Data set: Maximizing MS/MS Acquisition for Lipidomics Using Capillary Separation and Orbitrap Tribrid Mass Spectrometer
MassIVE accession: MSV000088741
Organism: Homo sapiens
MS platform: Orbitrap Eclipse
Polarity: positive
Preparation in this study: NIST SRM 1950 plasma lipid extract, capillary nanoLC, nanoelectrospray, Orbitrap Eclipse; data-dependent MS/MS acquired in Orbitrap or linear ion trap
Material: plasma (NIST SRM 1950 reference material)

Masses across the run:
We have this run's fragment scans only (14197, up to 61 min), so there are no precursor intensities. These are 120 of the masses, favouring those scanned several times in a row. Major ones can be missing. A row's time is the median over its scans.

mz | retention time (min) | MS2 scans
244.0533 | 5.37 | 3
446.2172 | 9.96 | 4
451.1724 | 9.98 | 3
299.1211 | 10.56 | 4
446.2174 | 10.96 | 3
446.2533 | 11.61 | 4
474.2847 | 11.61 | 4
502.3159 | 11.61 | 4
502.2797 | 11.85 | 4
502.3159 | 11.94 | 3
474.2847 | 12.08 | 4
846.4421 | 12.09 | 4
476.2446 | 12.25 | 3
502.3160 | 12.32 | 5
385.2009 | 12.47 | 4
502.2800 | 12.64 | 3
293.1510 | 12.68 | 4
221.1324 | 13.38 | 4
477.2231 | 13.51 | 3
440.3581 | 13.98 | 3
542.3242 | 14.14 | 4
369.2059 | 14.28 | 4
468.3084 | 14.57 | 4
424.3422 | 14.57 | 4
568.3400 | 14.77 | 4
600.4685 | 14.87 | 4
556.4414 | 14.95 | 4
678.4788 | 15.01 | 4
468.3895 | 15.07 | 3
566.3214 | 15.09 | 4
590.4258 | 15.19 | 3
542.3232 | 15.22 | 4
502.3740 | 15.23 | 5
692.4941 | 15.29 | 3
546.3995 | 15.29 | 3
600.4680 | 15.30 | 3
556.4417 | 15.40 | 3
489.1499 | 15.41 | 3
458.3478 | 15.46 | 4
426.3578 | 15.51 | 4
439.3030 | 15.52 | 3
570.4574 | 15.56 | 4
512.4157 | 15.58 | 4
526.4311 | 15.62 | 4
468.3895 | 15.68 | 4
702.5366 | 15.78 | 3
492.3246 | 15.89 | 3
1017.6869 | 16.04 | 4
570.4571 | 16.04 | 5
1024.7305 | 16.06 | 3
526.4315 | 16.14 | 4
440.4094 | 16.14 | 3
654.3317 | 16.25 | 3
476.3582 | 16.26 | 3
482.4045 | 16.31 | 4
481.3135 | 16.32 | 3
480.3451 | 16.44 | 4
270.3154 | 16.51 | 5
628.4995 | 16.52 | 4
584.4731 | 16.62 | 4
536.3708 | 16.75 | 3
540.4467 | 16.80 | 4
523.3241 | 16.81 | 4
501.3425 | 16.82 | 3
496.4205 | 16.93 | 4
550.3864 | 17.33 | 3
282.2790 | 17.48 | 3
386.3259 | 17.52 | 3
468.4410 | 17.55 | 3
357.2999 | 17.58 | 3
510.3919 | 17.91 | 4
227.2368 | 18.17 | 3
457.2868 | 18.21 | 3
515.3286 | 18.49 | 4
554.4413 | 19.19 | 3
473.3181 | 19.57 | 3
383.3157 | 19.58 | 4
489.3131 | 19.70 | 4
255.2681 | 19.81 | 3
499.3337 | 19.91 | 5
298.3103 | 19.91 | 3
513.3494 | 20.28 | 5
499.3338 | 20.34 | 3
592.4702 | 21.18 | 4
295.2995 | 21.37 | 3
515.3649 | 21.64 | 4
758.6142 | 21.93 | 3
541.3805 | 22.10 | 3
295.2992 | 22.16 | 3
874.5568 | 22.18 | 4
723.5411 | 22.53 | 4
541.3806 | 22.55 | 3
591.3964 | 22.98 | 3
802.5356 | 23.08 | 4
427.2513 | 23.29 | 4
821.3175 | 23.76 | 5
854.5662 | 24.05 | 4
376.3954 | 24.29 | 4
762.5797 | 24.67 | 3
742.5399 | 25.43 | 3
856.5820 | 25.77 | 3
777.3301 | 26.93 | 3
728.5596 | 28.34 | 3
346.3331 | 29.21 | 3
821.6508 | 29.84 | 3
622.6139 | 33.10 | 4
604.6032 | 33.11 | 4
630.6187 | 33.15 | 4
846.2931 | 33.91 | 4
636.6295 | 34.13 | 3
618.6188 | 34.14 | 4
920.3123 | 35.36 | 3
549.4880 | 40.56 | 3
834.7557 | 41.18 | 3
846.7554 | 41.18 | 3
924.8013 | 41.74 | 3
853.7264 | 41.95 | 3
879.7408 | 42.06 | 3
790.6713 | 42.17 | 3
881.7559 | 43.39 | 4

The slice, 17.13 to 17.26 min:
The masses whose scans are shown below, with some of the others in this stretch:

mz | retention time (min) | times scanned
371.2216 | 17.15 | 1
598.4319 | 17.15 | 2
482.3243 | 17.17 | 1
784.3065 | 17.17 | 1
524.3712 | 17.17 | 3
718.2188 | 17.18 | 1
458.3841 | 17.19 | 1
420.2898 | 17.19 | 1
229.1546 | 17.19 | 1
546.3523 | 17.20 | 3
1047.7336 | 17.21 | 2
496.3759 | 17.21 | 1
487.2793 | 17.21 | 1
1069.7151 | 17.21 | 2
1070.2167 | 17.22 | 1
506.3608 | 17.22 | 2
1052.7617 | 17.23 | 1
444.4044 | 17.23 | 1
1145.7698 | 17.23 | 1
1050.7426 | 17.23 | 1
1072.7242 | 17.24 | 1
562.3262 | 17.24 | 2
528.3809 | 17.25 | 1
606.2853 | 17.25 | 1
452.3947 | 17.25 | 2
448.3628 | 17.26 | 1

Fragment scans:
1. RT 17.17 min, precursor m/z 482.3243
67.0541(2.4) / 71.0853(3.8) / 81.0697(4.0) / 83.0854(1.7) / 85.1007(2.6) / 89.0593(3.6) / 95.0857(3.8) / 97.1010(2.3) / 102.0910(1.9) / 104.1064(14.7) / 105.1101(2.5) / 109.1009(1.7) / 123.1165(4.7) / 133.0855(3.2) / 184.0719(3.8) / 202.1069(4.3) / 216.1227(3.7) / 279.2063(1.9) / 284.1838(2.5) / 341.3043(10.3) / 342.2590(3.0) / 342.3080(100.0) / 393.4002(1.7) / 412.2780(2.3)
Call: Ion formula probably C23H49NO7P+. This ion alone may not settle the call.

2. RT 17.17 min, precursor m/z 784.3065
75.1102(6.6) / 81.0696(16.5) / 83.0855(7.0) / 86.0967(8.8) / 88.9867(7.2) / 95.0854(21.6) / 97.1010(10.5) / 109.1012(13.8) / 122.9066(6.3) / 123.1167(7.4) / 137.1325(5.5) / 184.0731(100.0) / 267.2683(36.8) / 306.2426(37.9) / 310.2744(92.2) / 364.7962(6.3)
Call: By mass alone: 137.1325 C10H17+, 123.1167 C9H15+, 109.1012 C8H13+, 97.1010 C7H13+, 95.0854 C7H11+, 86.0967 C5H12N+, 83.0855 C6H11+, 81.0696 C6H9+.

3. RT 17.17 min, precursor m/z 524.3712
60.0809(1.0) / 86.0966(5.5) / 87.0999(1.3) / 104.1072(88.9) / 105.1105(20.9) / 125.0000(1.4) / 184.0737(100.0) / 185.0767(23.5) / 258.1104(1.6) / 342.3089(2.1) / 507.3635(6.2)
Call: LPC 18:0, C26H54NO7P, [M+H]+; lysophosphatidylcholine by its class-specific fragments. The spectrum gives chain length, not branching or attachment site.
Annotated peaks: 86.0966: C5H12N+ | 104.1072: C5H14NO+ | 184.0737: C5H15NO4P+

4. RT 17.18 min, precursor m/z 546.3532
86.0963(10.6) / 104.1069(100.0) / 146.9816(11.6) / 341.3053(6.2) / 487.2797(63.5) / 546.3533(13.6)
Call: LPC 18:0, C26H54NO7P, [M+Na]+ (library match). The spectrum gives chain length, not branching or attachment site. Compound class: lysophosphatidylcholine.
Annotated peaks: 86.0963: C5H12N+ | 104.1069: C5H14NO+ | 146.9816: C2H5NaO4P+ | 341.3053: C21H41O3+ | 487.2797: C23H45NaO7P+ (loss of C3H9N) | 546.3533: C26H54NNaO7P+ precursor

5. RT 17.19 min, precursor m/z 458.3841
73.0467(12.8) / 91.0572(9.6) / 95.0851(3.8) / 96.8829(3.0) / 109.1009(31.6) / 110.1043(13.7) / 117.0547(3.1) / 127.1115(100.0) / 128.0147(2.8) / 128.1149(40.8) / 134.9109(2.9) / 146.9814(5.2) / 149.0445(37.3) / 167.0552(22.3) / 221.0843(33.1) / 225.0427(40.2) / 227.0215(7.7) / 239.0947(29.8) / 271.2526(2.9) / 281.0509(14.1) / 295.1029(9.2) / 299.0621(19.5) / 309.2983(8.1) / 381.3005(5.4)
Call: By mass alone: 127.1115 C8H15O+, 109.1009 C8H13+.

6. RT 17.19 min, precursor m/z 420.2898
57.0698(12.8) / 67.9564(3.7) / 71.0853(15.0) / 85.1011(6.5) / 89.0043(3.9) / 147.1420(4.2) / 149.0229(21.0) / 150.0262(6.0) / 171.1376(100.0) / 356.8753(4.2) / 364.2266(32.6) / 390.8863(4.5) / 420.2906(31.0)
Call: Losses from the precursor: C4H8 to 364.2266. Tentative formulas, best first: C28H38NO2+ 0.73. Under C28H38NO2+: fragment formulas: 364.2266 C24H30NO2+, 171.1376 C10H19O2+, 85.1011 C6H13+, 71.0853 C5H11+, 57.0698 C4H9+.

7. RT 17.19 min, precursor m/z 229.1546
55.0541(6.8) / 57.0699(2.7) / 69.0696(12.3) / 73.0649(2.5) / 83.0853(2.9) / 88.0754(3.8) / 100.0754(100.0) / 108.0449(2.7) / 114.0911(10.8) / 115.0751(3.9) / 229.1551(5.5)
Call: Ion formula probably C11H21N2O3+.
Annotated peaks: 55.0541: C4H7+ | 69.0696: C5H9+ | 100.0754: C5H10NO+ | 114.0911: C6H12NO+ | 229.1551: C11H21N2O3+ precursor

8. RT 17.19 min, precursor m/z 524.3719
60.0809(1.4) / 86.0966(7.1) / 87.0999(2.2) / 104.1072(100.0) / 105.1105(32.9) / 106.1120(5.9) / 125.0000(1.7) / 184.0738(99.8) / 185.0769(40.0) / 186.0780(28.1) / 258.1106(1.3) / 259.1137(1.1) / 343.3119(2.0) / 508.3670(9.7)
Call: [M+H]+ of LPC 18:0, C26H54NO7P (rule-based lipid annotation).
Annotated peaks: 86.0966: C5H12N+ | 104.1072: C5H14NO+ | 184.0738: C5H15NO4P+

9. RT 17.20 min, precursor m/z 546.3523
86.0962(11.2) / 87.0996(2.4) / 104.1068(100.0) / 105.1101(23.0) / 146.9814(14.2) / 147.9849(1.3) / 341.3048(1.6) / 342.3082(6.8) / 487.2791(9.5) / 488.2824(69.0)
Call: Lipid LPC 18:0 (C26H54NO7P, [M+Na]+), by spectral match. Compound class: lysophosphatidylcholine.
Annotated peaks: 86.0962: C5H12N+ | 104.1068: C5H14NO+ | 146.9814: C2H5NaO4P+ | 341.3048: C21H41O3+ | 487.2791: C23H45NaO7P+ (loss of C3H9N)

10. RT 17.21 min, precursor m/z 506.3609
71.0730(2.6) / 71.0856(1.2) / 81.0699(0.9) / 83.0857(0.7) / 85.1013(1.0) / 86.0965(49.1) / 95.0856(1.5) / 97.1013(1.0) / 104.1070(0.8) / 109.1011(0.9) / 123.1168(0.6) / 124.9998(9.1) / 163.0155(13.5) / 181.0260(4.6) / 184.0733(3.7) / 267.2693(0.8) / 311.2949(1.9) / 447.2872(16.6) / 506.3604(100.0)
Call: The ion is C26H53NO6P+. Likely class: Glycerophospholipids.
Annotated peaks: 86.0965: C5H12N+ | 124.9998: C2H6O4P+ | 163.0155: C5H8O4P+ | 181.0260: C5H10O5P+ | 184.0733: C5H15NO4P+ | 447.2872: C23H44O6P+ (loss of C3H9N) | 506.3604: C26H53NO6P+ precursor

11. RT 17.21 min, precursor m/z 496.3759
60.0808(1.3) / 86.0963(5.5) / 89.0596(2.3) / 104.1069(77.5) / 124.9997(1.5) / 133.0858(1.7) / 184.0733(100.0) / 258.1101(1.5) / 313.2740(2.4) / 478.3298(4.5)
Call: Likely formula C25H54NO6P ([M+H]+, ion C25H55NO6P+). Likely class: Glycerophospholipids.
Annotated peaks: 86.0963: C5H12N+ | 104.1069: C5H14NO+ | 184.0733: C5H15NO4P+

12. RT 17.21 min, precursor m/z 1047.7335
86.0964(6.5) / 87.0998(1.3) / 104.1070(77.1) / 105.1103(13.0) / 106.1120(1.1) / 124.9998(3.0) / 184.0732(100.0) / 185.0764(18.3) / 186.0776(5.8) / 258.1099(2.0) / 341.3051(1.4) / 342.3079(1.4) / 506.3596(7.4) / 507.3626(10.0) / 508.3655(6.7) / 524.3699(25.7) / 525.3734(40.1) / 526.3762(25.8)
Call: The ion is C52H109N2O14P2+. Likely class: Glycerophospholipids.
Annotated peaks: 86.0964: C5H12N+ | 104.1070: C5H14NO+ | 184.0732: C5H15NO4P+ | 508.3655: C26H56NO4P2+

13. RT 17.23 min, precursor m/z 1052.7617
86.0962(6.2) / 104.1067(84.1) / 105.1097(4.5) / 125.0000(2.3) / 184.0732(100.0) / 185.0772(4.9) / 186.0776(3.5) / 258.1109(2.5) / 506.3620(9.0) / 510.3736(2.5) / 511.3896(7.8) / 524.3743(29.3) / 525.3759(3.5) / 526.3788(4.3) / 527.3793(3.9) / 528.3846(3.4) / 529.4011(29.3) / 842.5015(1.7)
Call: By mass alone: 104.1067 C5H14NO+, 86.0962 C5H12N+.

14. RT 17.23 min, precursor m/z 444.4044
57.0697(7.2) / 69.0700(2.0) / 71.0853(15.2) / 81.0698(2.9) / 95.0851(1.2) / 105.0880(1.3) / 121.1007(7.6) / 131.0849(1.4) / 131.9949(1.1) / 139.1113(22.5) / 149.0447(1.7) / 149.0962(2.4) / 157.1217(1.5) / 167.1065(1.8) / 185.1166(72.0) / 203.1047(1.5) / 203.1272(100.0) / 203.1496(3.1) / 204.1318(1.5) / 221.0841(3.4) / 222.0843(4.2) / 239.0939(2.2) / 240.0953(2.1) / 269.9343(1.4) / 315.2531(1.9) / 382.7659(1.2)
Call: Likely formula C26H50O4 ([M+NH4]+, ion C26H54NO4+). Likely class: Fatty Acyls.
Annotated peaks: 57.0697: C4H9+ | 71.0853: C5H11+ | 121.1007: C9H13+ | 139.1113: C9H15O+ | 185.1166: C10H17O3+ | 203.1272: C10H19O4+
Structure candidates for C26H50O4 [M+NH4]+, most likely first: 0.22 bis (2ethylhexyl) sebacate, CCCCC(CC)COC(=O)CCCCCCCCC(=O)OCC(CC)CCCC | 0.08 Dioctyl sebacate, CCCCCCCCOC(=O)CCCCCCCCC(=O)OCCCCCCCC | 0.70 none of these

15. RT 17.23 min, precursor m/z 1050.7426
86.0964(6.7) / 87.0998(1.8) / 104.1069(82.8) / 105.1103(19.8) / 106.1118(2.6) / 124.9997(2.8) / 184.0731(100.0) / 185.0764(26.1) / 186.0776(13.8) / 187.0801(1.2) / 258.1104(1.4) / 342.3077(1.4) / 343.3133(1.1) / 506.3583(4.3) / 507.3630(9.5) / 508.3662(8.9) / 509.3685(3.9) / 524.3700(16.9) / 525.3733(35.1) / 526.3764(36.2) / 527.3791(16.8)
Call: By mass alone: 104.1069 C5H14NO+, 86.0964 C5H12N+.

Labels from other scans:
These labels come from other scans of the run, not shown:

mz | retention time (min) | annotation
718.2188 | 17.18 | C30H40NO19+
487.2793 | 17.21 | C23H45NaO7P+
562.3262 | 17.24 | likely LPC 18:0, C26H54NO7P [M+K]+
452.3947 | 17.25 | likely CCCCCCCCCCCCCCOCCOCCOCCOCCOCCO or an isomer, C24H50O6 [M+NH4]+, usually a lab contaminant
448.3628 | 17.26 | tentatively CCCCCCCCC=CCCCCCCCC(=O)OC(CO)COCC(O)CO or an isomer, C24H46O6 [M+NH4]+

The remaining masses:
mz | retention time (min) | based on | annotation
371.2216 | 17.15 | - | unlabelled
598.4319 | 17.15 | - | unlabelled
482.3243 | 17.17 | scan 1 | tentatively C23H49NO7P+
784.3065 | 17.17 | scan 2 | unlabelled
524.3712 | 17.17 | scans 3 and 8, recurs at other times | LPC 18:0, C26H54NO7P [M+H]+ (perhaps background, or a peak's tail)
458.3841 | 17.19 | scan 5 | unlabelled
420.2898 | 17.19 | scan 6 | unlabelled
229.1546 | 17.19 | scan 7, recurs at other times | tentatively C11H21N2O3+ (perhaps background, or a peak's tail)
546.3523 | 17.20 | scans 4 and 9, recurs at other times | putatively LPC 18:0, C26H54NO7P [M+Na]+ (perhaps background, or a peak's tail)
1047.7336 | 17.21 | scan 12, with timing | probably [2M+H]+ of the molecule that gives 562.3262 (likely LPC 18:0)
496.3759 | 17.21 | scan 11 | probably C25H54NO6P [M+H]+
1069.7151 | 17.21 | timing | probably [2M+Na]+ of the molecule that gives 562.3262 (likely LPC 18:0)
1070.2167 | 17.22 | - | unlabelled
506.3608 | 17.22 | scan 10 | C26H53NO6P+
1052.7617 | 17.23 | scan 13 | unlabelled
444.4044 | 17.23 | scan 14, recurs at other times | probably C26H50O4 [M+NH4]+ (perhaps background, or a peak's tail)
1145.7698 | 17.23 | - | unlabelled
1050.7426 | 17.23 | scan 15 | unlabelled
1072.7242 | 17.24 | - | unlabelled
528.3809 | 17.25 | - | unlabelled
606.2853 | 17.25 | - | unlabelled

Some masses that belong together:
- At 17.24 min, 3 masses probably come from one molecule, likely LPC 18:0 (C26H54NO7P): 562.3262 [M+K]+, 1047.7336 [2M+H]+ and 1069.7151 [2M+Na]+.